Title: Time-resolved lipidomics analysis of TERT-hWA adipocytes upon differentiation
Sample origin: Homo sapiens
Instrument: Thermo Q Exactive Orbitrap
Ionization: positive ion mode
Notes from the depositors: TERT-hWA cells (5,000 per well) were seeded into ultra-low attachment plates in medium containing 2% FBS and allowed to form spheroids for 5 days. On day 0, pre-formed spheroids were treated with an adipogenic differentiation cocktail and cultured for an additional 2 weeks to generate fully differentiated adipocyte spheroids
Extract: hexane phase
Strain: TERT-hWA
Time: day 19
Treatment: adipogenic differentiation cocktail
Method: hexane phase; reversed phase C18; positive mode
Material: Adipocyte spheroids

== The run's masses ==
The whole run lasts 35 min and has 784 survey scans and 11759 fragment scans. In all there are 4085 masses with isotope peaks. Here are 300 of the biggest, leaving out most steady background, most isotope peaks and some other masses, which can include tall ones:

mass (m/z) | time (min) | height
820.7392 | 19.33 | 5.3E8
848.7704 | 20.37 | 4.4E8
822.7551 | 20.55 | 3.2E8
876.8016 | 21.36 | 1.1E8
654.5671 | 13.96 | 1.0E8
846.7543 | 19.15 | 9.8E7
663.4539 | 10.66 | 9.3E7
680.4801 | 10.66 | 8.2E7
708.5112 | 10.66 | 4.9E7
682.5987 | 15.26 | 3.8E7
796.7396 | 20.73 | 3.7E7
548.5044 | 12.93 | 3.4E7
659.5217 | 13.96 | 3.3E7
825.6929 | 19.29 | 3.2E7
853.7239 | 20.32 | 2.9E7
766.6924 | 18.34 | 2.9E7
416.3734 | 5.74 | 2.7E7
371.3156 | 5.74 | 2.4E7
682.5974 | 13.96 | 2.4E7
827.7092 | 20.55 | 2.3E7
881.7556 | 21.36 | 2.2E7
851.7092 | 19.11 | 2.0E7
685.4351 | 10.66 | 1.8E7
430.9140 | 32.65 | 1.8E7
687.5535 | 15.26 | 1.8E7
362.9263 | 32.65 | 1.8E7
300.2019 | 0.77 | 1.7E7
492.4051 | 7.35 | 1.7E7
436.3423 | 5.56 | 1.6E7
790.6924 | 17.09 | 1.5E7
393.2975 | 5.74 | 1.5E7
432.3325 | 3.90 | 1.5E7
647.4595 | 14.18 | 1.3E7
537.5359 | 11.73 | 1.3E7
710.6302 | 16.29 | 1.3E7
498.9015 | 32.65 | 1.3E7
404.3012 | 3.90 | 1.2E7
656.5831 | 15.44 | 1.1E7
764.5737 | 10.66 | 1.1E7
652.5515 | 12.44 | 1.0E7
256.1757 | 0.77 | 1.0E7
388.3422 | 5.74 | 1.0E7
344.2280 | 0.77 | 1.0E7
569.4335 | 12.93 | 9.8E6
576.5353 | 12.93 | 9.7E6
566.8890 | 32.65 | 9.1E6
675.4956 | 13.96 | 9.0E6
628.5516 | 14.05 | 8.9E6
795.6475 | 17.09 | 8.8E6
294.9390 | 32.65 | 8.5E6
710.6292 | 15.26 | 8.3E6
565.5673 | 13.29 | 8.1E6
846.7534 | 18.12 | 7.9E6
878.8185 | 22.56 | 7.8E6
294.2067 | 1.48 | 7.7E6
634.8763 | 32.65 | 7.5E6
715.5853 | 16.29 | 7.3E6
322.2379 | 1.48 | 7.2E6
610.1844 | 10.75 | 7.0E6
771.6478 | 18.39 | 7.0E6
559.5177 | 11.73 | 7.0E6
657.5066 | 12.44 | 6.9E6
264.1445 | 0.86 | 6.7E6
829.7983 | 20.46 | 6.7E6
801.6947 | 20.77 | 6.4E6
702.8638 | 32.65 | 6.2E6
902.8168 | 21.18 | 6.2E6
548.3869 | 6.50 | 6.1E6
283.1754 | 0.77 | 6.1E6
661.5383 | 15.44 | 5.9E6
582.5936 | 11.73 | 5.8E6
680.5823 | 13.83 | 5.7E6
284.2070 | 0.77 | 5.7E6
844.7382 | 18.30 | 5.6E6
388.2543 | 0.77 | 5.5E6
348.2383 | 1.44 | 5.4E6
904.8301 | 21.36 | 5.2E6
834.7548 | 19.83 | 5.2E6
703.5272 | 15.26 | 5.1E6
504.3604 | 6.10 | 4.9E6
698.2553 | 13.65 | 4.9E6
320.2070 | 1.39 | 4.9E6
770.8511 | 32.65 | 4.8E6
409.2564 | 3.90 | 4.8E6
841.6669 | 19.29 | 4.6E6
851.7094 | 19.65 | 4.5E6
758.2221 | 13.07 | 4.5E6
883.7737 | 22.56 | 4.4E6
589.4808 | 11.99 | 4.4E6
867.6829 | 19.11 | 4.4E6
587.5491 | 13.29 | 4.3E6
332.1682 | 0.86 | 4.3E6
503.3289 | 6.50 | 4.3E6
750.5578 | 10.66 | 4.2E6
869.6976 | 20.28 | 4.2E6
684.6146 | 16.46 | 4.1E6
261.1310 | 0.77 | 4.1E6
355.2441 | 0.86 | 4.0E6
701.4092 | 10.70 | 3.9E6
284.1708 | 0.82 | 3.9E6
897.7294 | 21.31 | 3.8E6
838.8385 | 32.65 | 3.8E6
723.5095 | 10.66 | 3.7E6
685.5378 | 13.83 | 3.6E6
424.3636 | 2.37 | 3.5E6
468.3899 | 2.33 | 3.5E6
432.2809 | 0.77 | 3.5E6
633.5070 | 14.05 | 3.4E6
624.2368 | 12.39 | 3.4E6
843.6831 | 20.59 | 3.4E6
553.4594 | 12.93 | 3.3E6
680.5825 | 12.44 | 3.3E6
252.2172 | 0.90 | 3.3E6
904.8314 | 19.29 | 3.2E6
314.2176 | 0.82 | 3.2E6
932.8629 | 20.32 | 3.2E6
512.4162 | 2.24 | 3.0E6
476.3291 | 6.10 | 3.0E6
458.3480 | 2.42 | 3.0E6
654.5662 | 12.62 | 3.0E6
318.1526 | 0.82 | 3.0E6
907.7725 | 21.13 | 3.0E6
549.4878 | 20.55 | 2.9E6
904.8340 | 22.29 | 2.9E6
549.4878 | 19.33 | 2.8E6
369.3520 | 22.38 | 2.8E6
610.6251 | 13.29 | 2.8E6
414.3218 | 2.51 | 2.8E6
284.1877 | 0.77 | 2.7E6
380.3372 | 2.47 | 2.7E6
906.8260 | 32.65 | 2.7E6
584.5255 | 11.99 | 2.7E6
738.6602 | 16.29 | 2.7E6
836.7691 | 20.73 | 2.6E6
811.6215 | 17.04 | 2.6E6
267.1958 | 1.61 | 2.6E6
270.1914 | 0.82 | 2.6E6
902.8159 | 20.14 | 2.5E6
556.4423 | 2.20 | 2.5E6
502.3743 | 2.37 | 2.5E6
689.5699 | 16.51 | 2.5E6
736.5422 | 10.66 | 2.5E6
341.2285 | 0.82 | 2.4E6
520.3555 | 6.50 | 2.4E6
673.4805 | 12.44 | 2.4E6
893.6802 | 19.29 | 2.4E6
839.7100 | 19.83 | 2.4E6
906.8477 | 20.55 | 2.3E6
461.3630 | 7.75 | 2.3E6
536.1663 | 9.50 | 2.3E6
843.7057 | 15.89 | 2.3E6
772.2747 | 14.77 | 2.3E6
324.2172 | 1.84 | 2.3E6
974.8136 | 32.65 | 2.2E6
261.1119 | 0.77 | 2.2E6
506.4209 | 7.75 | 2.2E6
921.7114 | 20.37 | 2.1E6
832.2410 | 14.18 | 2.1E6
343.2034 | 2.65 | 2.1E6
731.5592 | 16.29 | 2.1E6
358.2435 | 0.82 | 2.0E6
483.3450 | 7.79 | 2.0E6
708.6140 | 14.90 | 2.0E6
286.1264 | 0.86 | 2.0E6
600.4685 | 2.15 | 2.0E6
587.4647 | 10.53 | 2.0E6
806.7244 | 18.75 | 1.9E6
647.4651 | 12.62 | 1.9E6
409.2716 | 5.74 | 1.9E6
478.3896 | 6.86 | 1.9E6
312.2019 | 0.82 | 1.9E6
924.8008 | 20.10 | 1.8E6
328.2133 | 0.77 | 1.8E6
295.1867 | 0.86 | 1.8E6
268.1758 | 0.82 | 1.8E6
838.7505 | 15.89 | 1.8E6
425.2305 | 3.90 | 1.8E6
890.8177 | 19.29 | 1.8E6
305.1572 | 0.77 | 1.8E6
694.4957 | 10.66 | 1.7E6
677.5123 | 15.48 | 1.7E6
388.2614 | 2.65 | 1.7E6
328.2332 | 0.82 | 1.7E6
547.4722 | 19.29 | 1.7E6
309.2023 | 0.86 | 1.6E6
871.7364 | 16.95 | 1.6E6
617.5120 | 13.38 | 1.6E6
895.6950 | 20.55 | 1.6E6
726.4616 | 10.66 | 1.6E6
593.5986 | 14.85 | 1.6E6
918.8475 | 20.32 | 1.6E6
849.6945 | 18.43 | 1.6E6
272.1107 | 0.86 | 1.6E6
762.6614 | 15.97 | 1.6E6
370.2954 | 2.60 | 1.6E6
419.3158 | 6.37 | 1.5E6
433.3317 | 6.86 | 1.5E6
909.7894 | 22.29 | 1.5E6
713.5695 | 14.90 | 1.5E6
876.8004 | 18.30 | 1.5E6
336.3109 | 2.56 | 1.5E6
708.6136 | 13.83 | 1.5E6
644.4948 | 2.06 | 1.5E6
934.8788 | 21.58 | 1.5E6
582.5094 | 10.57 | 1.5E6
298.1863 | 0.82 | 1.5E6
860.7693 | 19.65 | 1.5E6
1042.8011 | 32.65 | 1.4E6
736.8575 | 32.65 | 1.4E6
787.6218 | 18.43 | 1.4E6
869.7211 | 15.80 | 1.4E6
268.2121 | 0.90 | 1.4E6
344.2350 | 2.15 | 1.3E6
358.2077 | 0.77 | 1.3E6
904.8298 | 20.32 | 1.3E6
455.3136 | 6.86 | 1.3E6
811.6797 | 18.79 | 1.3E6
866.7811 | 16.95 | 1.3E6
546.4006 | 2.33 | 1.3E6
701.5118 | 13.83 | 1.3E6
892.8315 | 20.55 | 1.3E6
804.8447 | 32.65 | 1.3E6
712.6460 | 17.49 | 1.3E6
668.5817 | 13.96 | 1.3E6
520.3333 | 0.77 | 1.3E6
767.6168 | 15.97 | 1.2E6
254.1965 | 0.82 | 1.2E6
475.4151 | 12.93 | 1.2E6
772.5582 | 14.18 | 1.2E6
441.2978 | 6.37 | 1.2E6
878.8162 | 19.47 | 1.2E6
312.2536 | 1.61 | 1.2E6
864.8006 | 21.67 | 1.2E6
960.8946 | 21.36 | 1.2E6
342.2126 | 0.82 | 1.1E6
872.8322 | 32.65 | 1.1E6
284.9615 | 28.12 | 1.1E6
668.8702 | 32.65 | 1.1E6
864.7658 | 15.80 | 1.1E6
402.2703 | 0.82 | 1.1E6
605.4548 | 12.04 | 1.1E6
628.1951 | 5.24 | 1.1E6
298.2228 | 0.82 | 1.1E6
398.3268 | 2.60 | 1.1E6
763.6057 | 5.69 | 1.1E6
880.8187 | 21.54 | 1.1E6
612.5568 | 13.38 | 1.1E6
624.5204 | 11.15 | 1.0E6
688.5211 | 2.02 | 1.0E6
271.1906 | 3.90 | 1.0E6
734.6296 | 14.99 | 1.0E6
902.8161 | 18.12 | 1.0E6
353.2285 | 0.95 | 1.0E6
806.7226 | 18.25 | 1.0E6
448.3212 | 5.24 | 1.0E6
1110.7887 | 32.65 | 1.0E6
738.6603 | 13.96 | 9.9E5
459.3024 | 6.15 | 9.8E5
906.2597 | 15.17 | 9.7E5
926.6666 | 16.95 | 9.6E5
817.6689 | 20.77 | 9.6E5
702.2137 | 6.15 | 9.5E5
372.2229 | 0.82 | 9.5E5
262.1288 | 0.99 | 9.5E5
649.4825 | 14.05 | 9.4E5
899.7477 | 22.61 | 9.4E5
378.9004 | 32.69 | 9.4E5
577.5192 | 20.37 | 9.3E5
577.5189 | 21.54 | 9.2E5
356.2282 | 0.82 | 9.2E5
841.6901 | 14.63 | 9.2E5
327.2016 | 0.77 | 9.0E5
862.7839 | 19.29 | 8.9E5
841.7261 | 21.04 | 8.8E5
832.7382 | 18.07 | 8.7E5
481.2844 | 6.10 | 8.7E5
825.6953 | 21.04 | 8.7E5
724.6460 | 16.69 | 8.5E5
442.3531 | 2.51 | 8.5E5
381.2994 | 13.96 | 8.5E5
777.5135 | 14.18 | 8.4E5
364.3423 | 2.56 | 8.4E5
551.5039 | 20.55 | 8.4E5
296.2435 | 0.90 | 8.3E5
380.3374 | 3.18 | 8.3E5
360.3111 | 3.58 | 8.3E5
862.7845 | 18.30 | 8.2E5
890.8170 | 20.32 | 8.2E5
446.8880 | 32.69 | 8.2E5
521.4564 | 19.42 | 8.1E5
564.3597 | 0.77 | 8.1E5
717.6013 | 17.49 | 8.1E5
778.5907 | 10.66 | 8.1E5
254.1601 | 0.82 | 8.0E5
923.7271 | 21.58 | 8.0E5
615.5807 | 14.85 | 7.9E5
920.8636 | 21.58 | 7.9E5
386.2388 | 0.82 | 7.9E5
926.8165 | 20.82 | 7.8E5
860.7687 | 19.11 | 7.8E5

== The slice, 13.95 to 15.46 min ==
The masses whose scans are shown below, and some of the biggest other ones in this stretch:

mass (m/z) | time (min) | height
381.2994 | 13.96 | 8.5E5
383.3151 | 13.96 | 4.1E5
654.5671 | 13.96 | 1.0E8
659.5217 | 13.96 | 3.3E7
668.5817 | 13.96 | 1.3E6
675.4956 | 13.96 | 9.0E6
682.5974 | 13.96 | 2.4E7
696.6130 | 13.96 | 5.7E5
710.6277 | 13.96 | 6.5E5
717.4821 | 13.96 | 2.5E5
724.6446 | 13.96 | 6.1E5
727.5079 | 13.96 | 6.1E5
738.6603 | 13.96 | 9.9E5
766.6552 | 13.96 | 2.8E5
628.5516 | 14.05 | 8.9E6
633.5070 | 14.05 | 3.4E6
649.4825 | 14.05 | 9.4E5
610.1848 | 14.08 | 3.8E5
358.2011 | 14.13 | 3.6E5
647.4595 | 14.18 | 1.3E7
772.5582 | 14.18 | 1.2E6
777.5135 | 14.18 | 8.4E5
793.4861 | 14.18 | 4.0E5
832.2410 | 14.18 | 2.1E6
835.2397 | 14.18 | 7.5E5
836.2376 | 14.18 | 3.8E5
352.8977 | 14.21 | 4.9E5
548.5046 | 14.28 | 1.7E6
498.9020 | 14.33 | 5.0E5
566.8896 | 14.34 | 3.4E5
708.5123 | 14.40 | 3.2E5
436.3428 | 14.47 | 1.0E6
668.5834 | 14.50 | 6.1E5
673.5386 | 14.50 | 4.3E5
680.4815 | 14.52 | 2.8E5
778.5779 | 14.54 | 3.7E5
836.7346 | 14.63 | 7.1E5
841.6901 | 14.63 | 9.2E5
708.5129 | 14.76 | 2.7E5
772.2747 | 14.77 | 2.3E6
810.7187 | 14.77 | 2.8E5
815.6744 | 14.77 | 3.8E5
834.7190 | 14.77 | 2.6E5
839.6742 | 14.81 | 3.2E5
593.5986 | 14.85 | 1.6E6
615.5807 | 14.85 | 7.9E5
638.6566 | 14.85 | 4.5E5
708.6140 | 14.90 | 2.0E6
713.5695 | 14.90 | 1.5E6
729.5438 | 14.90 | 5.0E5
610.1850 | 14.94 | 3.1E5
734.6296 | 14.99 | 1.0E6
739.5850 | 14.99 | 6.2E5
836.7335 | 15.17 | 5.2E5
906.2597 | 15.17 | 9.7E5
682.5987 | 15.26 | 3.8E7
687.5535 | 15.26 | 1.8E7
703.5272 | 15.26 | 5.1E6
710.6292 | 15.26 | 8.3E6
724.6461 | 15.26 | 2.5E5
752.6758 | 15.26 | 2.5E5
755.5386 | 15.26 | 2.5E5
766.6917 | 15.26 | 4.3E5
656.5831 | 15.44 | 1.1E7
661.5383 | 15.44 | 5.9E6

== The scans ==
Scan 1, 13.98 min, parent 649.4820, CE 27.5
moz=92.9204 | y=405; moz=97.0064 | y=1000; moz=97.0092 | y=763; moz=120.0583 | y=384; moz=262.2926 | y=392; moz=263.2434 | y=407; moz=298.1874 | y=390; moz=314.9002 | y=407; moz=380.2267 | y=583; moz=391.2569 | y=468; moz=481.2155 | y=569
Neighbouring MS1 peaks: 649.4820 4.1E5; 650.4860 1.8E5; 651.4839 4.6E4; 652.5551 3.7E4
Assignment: Composition C37H70KO6+; not identified further. This ion alone may not settle the call. Some main peaks are unassigned, so the spectrum may be mixed.

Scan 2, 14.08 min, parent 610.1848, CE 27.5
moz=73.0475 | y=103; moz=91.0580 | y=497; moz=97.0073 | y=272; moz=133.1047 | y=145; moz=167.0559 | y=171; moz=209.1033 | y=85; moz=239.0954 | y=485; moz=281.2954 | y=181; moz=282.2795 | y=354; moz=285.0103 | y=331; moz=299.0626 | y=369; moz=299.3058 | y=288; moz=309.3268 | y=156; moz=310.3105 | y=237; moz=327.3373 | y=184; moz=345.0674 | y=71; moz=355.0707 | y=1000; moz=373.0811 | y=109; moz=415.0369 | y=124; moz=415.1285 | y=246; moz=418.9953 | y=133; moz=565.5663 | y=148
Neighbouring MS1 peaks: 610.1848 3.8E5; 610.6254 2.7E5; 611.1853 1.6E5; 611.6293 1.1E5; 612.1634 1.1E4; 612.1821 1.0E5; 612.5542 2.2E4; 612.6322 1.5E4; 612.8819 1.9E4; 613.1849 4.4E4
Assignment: Likely siloxane background ion.

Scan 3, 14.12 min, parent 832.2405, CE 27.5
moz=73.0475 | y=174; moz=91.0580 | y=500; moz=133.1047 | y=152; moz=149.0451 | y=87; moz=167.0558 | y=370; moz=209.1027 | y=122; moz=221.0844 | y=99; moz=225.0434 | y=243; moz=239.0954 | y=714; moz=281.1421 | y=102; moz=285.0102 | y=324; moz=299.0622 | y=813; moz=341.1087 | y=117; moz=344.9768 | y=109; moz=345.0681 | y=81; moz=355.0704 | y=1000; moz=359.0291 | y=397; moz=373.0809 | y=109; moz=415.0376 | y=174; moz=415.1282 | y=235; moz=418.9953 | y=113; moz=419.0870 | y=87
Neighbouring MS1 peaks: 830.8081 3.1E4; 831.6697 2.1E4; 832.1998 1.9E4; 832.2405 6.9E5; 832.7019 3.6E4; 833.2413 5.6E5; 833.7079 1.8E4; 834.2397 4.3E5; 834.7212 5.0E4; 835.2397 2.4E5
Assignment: Likely siloxane background ion.

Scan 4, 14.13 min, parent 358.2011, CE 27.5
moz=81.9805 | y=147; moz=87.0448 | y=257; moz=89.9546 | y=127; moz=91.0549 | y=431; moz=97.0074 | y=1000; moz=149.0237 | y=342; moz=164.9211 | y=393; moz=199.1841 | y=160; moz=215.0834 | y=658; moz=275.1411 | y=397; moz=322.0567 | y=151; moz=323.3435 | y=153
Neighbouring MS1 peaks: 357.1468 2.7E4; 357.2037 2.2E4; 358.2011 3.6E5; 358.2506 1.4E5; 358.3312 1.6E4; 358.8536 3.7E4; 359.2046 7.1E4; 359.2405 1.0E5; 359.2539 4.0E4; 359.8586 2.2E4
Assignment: Ion formula probably C21H28NO4+. This scan alone may not settle the call. Some main peaks are unassigned, so the spectrum may be mixed.

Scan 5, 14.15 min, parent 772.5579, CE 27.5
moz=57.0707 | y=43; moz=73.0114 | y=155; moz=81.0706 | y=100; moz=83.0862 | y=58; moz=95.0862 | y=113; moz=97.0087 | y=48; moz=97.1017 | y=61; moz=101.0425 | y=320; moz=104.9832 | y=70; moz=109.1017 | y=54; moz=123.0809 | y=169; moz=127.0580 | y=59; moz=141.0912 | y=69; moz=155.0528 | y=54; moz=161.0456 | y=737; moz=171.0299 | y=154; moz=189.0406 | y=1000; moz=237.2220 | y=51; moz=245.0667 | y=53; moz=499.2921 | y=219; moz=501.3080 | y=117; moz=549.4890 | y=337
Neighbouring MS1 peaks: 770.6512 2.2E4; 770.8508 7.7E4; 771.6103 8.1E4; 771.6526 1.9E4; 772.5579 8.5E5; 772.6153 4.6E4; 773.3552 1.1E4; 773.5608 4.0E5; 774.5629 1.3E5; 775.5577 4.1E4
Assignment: Fragments with one fitting formula: 171.0299 C7H7O5+, 141.0912 C8H13O2+, 123.0809 C8H11O+, 109.1017 C8H13+, 97.1017 C7H13+, 95.0862 C7H11+, 83.0862 C6H11+, 81.0706 C6H9+.

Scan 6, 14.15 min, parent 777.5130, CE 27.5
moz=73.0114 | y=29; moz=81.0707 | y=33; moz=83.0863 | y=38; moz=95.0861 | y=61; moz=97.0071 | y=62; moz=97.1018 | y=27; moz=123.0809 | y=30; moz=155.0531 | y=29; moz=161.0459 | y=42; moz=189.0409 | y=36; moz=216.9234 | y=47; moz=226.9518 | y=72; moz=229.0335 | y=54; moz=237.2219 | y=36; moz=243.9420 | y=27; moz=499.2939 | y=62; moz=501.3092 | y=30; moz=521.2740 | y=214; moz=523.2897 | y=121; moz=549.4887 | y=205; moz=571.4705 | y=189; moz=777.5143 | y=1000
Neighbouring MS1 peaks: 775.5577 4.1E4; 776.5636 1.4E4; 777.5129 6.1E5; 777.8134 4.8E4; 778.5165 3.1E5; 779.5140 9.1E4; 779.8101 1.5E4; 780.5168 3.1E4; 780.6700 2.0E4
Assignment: Fragments with one fitting formula: 161.0459 C7H5N4O+, 123.0809 C8H11O+, 97.1018 C7H13+, 95.0861 C7H11+, 83.0863 C6H11+, 81.0707 C6H9+.

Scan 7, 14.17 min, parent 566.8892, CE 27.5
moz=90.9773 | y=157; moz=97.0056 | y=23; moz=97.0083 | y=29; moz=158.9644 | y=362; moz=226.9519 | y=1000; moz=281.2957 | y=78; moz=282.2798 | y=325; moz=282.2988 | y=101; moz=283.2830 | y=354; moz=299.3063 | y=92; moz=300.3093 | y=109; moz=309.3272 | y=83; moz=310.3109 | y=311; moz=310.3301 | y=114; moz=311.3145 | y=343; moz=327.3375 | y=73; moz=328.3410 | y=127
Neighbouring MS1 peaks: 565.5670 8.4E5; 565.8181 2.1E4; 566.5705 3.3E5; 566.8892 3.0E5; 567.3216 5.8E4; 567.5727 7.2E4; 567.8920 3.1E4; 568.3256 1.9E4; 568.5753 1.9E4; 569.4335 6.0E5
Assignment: Likely salt cluster ion. The spectrum may be mixed.

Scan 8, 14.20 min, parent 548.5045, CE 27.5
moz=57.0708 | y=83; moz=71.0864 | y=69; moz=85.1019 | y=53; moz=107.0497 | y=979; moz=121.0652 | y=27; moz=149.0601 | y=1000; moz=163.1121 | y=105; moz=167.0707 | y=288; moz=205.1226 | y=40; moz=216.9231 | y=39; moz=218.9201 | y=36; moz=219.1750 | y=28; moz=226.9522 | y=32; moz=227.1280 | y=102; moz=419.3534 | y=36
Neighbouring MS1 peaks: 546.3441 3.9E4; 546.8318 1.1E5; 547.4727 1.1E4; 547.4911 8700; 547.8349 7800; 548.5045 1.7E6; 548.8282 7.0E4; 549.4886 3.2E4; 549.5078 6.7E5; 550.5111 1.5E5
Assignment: Likely Irganox 1076, CCCCCCCCCCCCCCCCCCOC(=O)CCc1cc(C(C)(C)C)c(O)c(C(C)(C)C)c1 or a close isomer (C35H62O3, [M+NH4]+). Likely class: Fatty Acyls.
Fragment ions:
  m/z 57.0708 C4H9+
  m/z 71.0864 C5H11+
  m/z 85.1019 C6H13+
  m/z 107.0497 C7H7O+
  m/z 149.0601 C9H9O2+
  m/z 163.1121 C11H15O+
  m/z 167.0707 C9H11O3+
  m/z 205.1226 C13H17O2+

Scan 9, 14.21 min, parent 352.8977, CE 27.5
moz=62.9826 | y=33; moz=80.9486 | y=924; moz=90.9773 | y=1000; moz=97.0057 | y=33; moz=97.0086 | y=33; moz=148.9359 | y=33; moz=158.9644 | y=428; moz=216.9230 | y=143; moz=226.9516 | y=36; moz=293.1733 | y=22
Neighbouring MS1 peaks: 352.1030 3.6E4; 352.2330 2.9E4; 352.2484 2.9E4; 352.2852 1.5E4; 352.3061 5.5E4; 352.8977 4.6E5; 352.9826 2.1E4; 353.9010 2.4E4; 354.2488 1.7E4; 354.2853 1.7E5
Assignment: Likely inorganic or metal-containing ion.

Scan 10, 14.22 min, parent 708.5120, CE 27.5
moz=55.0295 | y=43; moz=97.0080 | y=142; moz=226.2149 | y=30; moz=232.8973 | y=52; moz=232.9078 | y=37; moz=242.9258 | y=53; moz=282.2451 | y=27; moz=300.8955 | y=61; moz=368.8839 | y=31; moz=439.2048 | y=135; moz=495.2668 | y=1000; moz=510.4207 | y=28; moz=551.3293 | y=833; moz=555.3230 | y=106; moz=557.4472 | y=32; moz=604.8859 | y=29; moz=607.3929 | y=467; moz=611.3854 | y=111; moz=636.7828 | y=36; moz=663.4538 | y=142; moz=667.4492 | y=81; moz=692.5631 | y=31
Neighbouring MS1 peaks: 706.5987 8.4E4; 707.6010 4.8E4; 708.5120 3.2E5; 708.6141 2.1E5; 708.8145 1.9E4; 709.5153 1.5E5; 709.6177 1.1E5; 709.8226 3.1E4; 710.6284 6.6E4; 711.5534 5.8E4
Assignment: Ranked ion formulas (unconfirmed): C44H71NO4P+ 0.30.

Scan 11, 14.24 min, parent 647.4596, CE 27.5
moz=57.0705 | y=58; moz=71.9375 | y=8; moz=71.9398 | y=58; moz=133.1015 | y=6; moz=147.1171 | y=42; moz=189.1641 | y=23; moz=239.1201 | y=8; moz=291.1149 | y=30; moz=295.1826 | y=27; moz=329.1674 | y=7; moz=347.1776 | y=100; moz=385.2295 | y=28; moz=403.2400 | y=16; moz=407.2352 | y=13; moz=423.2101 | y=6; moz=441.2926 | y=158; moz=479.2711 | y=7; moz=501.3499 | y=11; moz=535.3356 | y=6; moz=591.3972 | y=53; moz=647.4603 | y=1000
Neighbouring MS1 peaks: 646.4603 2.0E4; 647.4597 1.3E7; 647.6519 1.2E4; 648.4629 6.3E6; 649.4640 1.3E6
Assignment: [M+H]+ of C42H63O3P; best candidate, uncertain: Irgafos 168, CC(C)(C)c1ccc(OP(Oc2ccc(C(C)(C)C)cc2C(C)(C)C)Oc2ccc(C(C)(C)C)cc2C(C)(C)C)c(C(C)(C)C)c1. Likely class: Benzene and substituted derivatives.
Structure candidates for C42H63O3P [M+H]+, most likely first:
  Irgafos 168, CC(C)(C)c1ccc(OP(Oc2ccc(C(C)(C)C)cc2C(C)(C)C)Oc2ccc(C(C)(C)C)cc2C(C)(C)C)c(C(C)(C)C)c1, p=0.61
  tris(3,5-ditert-butylphenyl) phosphite, CC(C)(C)c1cc(OP(Oc2cc(C(C)(C)C)cc(C(C)(C)C)c2)Oc2cc(C(C)(C)C)cc(C(C)(C)C)c2)cc(C(C)(C)C)c1, p=0.07
  other, p=0.32
Fragment ions:
  m/z 57.0705 C4H9+
  m/z 147.1171 C11H15+
  m/z 189.1641 C14H21+
  m/z 291.1149 C16H20O3P+
  m/z 347.1776 C20H28O3P+
  m/z 403.2400 C24H36O3P+
  m/z 423.2101 C26H32O3P+
  m/z 479.2711 C30H40O3P+
  m/z 501.3499 C31H50O3P+
  m/z 535.3356 C34H48O3P+
  m/z 591.3972 C38H56O3P+ loss of C4H8
  m/z 647.4603 precursor

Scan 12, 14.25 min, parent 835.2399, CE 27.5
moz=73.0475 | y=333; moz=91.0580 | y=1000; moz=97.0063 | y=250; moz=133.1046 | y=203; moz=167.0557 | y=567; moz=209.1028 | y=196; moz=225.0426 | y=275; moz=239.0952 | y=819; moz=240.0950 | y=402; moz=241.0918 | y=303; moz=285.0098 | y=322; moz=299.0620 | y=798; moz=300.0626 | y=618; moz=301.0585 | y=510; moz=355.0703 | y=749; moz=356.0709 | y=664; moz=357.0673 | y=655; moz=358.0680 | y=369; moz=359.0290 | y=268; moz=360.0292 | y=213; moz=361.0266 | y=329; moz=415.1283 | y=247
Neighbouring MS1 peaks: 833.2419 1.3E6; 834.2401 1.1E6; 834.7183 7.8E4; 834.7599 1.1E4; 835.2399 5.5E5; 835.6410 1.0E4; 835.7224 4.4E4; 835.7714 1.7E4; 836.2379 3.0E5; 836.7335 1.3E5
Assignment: No annotation.

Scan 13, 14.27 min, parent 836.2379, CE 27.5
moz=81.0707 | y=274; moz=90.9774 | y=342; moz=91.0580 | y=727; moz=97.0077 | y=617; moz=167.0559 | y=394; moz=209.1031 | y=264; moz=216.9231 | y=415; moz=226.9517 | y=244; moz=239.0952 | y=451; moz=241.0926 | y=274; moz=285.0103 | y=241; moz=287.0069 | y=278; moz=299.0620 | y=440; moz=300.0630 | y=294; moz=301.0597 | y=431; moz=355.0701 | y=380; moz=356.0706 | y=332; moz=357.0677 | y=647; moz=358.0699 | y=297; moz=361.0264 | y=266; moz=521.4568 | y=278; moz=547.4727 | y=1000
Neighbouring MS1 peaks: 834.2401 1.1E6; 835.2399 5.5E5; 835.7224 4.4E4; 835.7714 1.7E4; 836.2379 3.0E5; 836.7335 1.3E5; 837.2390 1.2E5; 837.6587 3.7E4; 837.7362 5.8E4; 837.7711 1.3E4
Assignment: Fragments with one fitting formula: 81.0707 C6H9+.

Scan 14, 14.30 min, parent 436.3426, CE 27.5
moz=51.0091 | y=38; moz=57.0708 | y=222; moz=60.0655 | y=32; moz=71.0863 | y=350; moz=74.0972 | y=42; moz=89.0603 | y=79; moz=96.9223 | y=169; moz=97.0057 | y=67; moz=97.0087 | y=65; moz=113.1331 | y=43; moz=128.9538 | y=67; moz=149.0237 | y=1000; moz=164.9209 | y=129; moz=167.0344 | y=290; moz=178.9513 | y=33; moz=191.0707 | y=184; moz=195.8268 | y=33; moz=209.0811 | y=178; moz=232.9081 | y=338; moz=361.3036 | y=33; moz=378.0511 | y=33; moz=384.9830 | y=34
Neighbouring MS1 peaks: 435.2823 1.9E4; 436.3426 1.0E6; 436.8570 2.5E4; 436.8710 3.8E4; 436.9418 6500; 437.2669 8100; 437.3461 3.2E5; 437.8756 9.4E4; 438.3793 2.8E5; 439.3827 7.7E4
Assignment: Tentatively Diisononyl phthalate, CC(C)CCCCCCOC(=O)c1ccccc1C(=O)OCCCCCCC(C)C or a related isomer (C26H42O4, [M+NH4]+). Likely class: Benzene and substituted derivatives.
Structure candidates for C26H42O4 [M+NH4]+, most likely first:
  Diisononyl phthalate, CC(C)CCCCCCOC(=O)c1ccccc1C(=O)OCCCCCCC(C)C, p=0.26
  3-O-pentadecyl 1-O-propyl benzene-1,3-dicarboxylate, CCCCCCCCCCCCCCCOC(=O)c1cccc(C(=O)OCCC)c1, p=0.03
  Dinonyl phthalate, CCCCCCCCCOC(=O)c1ccccc1C(=O)OCCCCCCCCC, p=0.03
  Octyl decyl phthalate, CCCCCCCCCCOC(=O)c1ccccc1C(=O)OCCCCCCCC, p=0.03
  other, p=0.65
Fragment ions:
  m/z 57.0708 C4H9+
  m/z 71.0863 C5H11+
  m/z 113.1331 C8H17+
  m/z 149.0237 C8H5O3+
  m/z 167.0344 C8H7O4+
  m/z 191.0707 C11H11O3+
  m/z 209.0811 C11H13O4+

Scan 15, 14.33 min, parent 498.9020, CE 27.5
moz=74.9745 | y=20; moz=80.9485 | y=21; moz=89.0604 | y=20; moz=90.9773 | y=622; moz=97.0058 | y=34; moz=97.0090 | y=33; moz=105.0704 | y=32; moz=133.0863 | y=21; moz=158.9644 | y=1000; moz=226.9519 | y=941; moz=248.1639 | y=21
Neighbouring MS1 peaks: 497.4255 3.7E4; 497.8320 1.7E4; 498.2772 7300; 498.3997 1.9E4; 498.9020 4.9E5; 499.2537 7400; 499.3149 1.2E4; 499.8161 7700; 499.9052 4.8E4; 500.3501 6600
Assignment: Likely salt cluster ion.

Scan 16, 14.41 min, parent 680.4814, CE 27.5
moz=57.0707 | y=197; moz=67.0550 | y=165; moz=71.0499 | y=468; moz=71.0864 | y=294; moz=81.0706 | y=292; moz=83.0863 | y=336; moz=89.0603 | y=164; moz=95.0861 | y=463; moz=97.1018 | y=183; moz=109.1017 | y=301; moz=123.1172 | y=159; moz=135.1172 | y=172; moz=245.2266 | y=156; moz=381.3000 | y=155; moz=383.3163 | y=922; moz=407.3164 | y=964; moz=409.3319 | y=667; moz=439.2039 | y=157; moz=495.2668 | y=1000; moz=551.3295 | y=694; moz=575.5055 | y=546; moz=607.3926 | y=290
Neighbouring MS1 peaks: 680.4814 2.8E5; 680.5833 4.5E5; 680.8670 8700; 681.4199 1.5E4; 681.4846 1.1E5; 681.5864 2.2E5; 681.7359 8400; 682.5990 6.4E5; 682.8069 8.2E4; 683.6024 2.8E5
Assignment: Composition C42H67NO4P+; not identified further. This ion alone may not settle the call.
Fragment ions:
  m/z 57.0707 C4H9+
  m/z 67.0550 C5H7+
  m/z 71.0499 C4H7O+
  m/z 71.0864 C5H11+
  m/z 81.0706 C6H9+
  m/z 83.0863 C6H11+
  m/z 95.0861 C7H11+
  m/z 97.1018 C7H13+
  m/z 109.1017 C8H13+
  m/z 123.1172 C9H15+
  m/z 135.1172 C10H15+
  m/z 245.2266 C18H29+
  m/z 439.2039 C26H32O4P+
  m/z 495.2668 C30H40O4P+
  m/z 551.3295 C34H48O4P+
  m/z 607.3926 C38H56O4P+ loss of C4H11N

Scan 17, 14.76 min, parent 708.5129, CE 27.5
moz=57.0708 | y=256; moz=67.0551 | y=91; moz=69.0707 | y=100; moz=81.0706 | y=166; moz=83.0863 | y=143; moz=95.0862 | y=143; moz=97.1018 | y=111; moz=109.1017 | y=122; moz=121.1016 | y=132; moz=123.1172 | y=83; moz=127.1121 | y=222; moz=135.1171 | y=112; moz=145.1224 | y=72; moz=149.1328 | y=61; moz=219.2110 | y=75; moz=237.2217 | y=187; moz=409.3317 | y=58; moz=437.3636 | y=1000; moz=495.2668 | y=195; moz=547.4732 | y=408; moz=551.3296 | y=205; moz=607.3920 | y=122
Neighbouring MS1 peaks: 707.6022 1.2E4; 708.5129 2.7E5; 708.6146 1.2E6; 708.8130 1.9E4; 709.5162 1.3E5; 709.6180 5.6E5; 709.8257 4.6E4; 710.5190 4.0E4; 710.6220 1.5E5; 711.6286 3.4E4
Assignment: Ranked ion formulas (unconfirmed): C44H71NO4P+ 0.09. Fragments with one fitting formula: 149.1328 C11H17+, 145.1224 C8H17O2+, 135.1171 C10H15+, 127.1121 C8H15O+, 123.1172 C9H15+, 121.1016 C9H13+, 109.1017 C8H13+, 97.1018 C7H13+, 95.0862 C7H11+, 83.0863 C6H11+, 81.0706 C6H9+. The spectrum may be mixed.

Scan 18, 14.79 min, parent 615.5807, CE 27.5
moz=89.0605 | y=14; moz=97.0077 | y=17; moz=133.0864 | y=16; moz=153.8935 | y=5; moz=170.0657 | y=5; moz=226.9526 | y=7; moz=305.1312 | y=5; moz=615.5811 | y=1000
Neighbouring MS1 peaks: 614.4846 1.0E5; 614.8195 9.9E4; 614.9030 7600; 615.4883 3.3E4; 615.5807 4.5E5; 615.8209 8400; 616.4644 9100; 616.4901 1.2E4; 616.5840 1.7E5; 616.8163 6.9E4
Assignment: Composition C38H76N2NaO2+; not identified further. This ion alone may not settle the call.

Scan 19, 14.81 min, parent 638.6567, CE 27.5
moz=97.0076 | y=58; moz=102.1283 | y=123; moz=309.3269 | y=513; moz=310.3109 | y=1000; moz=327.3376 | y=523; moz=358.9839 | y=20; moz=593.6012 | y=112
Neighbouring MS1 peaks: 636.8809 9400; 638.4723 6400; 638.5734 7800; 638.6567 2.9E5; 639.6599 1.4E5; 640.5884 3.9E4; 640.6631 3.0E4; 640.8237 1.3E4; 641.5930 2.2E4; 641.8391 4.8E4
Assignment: Ranked ion formulas (unconfirmed): C40H84N3O2+ 0.65. If C40H84N3O2+: assigned ions: 593.6012 C38H77N2O2+, 327.3376 C20H43N2O+, 310.3109 C20H40NO+, 309.3269 C20H41N2+, 102.1283 C6H16N+. Mass differences fit C2H7N to 593.6012.

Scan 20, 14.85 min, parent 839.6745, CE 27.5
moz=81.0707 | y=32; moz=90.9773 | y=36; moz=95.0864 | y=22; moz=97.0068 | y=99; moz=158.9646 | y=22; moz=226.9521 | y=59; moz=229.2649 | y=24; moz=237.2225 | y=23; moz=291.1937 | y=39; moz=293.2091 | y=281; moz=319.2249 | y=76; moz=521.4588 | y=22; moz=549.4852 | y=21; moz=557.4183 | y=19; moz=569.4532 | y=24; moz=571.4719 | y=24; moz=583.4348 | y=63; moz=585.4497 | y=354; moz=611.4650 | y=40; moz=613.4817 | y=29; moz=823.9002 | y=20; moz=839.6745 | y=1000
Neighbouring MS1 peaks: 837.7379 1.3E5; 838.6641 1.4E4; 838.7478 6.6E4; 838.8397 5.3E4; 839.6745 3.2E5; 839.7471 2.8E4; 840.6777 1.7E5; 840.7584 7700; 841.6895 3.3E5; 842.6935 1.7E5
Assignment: Ion formula probably C51H92NaO7+.
Fragment ions:
  m/z 81.0707 C6H9+
  m/z 95.0864 C7H11+
  m/z 237.2225 C16H29O+
  m/z 291.1937 C16H28NaO3+
  m/z 293.2091 C16H30NaO3+
  m/z 319.2249 C18H32NaO3+
  m/z 521.4588 C33H61O4+
  m/z 557.4183 C33H58NaO5+
  m/z 571.4719 C35H64NaO4+
  m/z 583.4348 C35H60NaO5+
  m/z 585.4497 C35H62NaO5+
  m/z 611.4650 C37H64NaO5+
  m/z 613.4817 C37H66NaO5+
  m/z 839.6745 precursor

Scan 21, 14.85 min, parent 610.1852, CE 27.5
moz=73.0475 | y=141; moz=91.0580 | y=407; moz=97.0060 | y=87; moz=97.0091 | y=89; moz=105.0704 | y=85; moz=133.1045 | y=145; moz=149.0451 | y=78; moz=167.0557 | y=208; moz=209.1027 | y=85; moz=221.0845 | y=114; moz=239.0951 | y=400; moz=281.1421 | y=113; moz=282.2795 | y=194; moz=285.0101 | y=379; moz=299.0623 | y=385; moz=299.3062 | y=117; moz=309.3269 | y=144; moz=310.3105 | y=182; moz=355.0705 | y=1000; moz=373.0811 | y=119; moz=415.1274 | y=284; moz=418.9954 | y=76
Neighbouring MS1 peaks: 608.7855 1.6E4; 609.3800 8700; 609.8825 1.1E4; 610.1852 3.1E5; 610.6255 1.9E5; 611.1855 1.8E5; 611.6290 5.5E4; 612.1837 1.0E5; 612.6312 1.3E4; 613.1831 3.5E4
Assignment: Likely siloxane background ion.

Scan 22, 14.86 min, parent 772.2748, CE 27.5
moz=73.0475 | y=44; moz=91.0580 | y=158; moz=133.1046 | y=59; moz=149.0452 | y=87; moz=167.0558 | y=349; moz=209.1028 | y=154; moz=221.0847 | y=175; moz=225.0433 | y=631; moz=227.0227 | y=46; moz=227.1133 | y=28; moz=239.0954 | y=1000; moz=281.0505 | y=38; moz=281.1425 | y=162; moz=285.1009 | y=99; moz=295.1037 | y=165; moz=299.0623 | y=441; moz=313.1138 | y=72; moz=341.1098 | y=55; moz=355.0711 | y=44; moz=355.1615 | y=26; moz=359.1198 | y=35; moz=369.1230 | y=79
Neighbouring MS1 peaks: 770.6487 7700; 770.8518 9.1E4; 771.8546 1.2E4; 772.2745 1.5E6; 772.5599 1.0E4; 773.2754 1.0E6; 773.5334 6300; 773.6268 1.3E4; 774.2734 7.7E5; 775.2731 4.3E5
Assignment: Likely siloxane background ion.

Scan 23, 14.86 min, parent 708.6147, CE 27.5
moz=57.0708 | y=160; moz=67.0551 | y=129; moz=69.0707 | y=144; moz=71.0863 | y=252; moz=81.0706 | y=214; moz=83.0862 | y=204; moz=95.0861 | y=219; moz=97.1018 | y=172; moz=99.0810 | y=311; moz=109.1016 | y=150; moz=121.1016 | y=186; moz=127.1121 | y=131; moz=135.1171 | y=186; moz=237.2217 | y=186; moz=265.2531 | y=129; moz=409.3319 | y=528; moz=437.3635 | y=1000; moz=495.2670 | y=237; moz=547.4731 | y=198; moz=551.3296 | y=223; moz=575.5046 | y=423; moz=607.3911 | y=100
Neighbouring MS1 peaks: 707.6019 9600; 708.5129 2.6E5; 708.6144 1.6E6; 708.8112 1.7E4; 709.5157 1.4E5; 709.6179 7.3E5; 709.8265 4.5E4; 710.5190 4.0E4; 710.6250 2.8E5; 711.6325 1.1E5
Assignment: Lipid: TG 40:2 (C43H78O6, [M+NH4]+).
Fragment ions:
  m/z 57.0708 C4H9+
  m/z 67.0551 C5H7+
  m/z 69.0707 C5H9+
  m/z 71.0863 C5H11+
  m/z 81.0706 C6H9+
  m/z 83.0862 C6H11+
  m/z 95.0861 C7H11+
  m/z 97.1018 C7H13+
  m/z 99.0810 C6H11O+
  m/z 109.1016 C8H13+
  m/z 121.1016 C9H13+
  m/z 127.1121 C8H15O+
  m/z 135.1171 C10H15+
  m/z 237.2217 C16H29O+
  m/z 265.2531 C18H33O+
  m/z 409.3319 C25H45O4+
  m/z 437.3635 C27H49O4+
  m/z 547.4731 C35H63O4+
  m/z 575.5046 C37H67O4+

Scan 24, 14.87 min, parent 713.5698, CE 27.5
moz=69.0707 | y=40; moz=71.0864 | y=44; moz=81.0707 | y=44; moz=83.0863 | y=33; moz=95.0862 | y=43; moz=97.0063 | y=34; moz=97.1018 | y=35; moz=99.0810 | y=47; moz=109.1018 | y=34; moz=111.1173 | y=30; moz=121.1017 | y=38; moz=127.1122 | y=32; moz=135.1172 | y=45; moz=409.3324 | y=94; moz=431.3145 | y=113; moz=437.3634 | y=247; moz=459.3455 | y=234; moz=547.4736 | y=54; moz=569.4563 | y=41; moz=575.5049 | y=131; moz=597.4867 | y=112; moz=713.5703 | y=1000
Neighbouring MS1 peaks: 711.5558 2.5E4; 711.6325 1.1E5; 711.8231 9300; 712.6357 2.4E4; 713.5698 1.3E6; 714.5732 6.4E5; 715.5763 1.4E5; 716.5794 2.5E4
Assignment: Appears at about the same time as scan 23, and together they fit one molecule, C43H78O6, as [M+NH4]+ there and [M+Na]+ here. The ion is then C43H78NaO6+.
Fragment ions:
  m/z 69.0707 C5H9+
  m/z 71.0864 C5H11+
  m/z 81.0707 C6H9+
  m/z 83.0863 C6H11+
  m/z 95.0862 C7H11+
  m/z 97.1018 C7H13+
  m/z 99.0810 C6H11O+
  m/z 109.1018 C8H13+
  m/z 111.1173 C8H15+
  m/z 121.1017 C9H13+
  m/z 127.1122 C8H15O+
  m/z 135.1172 C10H15+
  m/z 409.3324 C25H45O4+
  m/z 431.3145 C25H44NaO4+
  m/z 437.3634 C27H49O4+
  m/z 459.3455 C27H48NaO4+
  m/z 547.4736 C35H63O4+
  m/z 569.4563 C35H62NaO4+
  m/z 597.4867 C37H66NaO4+
  m/z 713.5703 precursor

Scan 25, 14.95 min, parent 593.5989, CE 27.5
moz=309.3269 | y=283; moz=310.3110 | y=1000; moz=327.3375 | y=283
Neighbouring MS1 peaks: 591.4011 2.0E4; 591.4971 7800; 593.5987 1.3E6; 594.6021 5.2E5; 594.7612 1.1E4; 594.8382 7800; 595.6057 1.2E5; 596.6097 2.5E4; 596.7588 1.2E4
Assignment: Likely CCCCCCCCCCCCCCCCCC(=O)NCCNC(=O)CCCCCCCCCCCCCCCCC or a close isomer (C38H76N2O2, [M+H]+). Likely class: Fatty Acyls.
Fragment ions:
  m/z 309.3269 C20H41N2+
  m/z 310.3110 C20H40NO+
  m/z 327.3375 C20H43N2O+

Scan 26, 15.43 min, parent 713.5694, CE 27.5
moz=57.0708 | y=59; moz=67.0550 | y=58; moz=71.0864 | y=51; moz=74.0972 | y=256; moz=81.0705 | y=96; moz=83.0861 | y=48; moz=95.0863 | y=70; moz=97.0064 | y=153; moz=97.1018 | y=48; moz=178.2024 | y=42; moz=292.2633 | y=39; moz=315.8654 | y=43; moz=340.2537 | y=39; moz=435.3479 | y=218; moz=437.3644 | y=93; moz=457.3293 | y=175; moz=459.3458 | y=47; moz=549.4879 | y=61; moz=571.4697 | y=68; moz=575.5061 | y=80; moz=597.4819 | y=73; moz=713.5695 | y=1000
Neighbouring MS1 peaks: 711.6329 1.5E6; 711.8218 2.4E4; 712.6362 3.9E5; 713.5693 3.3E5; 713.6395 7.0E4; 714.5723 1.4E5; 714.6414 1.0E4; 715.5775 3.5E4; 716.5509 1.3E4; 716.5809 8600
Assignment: This mass peaks at the same time as that of scan 23, and the two masses fit one molecule, C43H78O6, as [M+NH4]+ there and [M+Na]+ here. The ion is then C43H78NaO6+.
Fragment ions:
  m/z 57.0708 C4H9+
  m/z 67.0550 C5H7+
  m/z 71.0864 C5H11+
  m/z 81.0705 C6H9+
  m/z 83.0861 C6H11+
  m/z 95.0863 C7H11+
  m/z 97.1018 C7H13+
  m/z 435.3479 C27H47O4+
  m/z 437.3644 C27H49O4+
  m/z 457.3293 C27H46NaO4+
  m/z 459.3458 C27H48NaO4+
  m/z 575.5061 C37H67O4+
  m/z 713.5695 precursor

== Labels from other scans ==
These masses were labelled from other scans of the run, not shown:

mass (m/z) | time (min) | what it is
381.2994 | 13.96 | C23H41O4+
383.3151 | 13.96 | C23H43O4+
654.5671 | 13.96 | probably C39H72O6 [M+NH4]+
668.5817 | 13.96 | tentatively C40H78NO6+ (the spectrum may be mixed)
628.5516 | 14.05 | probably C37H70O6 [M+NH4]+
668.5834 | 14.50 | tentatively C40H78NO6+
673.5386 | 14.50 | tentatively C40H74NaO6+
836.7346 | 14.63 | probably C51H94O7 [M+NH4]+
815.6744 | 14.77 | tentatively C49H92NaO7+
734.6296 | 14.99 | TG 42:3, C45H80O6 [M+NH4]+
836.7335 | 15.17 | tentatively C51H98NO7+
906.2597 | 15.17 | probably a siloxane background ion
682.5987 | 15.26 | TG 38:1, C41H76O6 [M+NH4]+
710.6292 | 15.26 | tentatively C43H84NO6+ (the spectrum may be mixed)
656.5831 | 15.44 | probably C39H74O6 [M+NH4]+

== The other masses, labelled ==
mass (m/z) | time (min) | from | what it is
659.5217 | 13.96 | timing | probably [M+Na]+ of the molecule that gives 654.5671 (C39H72O6)
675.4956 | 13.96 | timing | probably [M+K]+ of the molecule that gives 654.5671 (C39H72O6)
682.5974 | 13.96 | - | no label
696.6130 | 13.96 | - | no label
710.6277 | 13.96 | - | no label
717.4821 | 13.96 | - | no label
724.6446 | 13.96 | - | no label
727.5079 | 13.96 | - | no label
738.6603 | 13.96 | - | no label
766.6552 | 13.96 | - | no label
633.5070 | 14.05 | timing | probably [M+Na]+ of the molecule that gives 628.5516 (C37H70O6)
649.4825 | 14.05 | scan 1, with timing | probably [M+K]+ of the molecule that gives 628.5516 (C37H70O6)
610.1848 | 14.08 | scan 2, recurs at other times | probably a siloxane background ion (perhaps background, or a peak's tail)
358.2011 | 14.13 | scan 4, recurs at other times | tentatively C21H28NO4+ (the spectrum may be mixed) (perhaps background, or a peak's tail)
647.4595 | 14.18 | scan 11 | tentatively Irgafos 168, C42H63O3P [M+H]+, usually a lab contaminant
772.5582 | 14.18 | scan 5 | no label
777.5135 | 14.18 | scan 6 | no label
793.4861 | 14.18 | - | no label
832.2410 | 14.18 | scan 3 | probably a siloxane background ion
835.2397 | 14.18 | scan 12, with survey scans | probably an isotope peak of 832.2410
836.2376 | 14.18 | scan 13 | no label
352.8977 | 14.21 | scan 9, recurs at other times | probably an inorganic or metal-containing ion (perhaps background, or a peak's tail)
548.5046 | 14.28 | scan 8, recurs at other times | likely Irganox 1076 or an isomer, C35H62O3 [M+NH4]+, usually a lab contaminant (perhaps background, or a peak's tail)
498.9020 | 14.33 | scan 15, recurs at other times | probably a salt cluster ion (perhaps background, or a peak's tail)
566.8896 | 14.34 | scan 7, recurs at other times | probably a salt cluster ion (perhaps background, or a peak's tail)
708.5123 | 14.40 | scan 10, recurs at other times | no label (perhaps background, or a peak's tail)
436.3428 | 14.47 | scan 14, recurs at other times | tentatively Diisononyl phthalate or an isomer, C26H42O4 [M+NH4]+, usually a lab contaminant (perhaps background, or a peak's tail)
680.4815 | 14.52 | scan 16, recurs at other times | probably C42H67NO4P+ (perhaps background, or a peak's tail)
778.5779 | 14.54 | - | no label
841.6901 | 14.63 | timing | probably [M+Na]+ of the molecule that gives 836.7346 (C51H94O7)
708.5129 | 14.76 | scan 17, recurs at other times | no label (perhaps background, or a peak's tail)
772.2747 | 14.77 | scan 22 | probably a siloxane background ion
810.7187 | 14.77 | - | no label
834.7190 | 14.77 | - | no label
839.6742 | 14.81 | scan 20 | tentatively C51H92NaO7+
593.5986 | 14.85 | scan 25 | likely CCCCCCCCCCCCCCCCCC(=O)NCCNC(=O)CCCCCCCCCCCCCCCCC or an isomer, C38H76N2O2 [M+H]+, usually a lab contaminant
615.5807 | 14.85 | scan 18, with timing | probably [M+Na]+ of the molecule that gives 593.5986 (C38H76N2O2), usually a lab contaminant
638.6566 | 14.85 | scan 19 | no label
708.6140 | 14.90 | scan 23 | TG 40:2, C43H78O6 [M+NH4]+
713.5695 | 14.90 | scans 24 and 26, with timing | probably [M+Na]+ of the molecule that gives 708.6140 (TG 40:2)
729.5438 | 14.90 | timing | probably [M+K]+ of the molecule that gives 708.6140 (TG 40:2)
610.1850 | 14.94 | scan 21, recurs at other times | probably a siloxane background ion (perhaps background, or a peak's tail)
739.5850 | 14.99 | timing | probably [M+Na]+ of the molecule that gives 734.6296 (TG 42:3)
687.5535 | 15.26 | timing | probably [M+Na]+ of the molecule that gives 682.5987 (TG 38:1)
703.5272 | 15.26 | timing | probably [M+K]+ of the molecule that gives 682.5987 (TG 38:1)
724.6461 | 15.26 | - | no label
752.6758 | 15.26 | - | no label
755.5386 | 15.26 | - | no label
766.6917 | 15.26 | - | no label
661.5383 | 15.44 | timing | probably [M+Na]+ of the molecule that gives 656.5831 (C39H74O6)

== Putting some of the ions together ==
- At 13.96 min, 3 masses probably come from one molecule, C39H72O6: 654.5671 [M+NH4]+, 659.5217 [M+Na]+ and 675.4956 [M+K]+.
- At 14.05 min, 3 masses probably come from one molecule, C37H70O6: 628.5516 [M+NH4]+, 633.5070 [M+Na]+ and 649.4825 [M+K]+.
- At 14.63 min, 2 masses probably come from one molecule, C51H94O7: 836.7346 [M+NH4]+ and 841.6901 [M+Na]+.
- At 14.85 min, 2 masses probably come from one molecule, likely CCCCCCCCCCCCCCCCCC(=O)NCCNC(=O)CCCCCCCCCCCCCCCCC or an isomer (C38H76N2O2), usually a lab contaminant: 593.5986 [M+H]+ and 615.5807 [M+Na]+.
- At 14.90 min, 3 masses probably come from one molecule, TG 40:2 (C43H78O6): 708.6140 [M+NH4]+, 713.5695 [M+Na]+ and 729.5438 [M+K]+.
- At 14.99 min, 2 masses probably come from one molecule, TG 42:3 (C45H80O6): 734.6296 [M+NH4]+ and 739.5850 [M+Na]+.
- At 15.26 min, 3 masses probably come from one molecule, TG 38:1 (C41H76O6): 682.5987 [M+NH4]+, 687.5535 [M+Na]+ and 703.5272 [M+K]+.
- At 15.44 min, 2 masses probably come from one molecule, C39H74O6: 656.5831 [M+NH4]+ and 661.5383 [M+Na]+.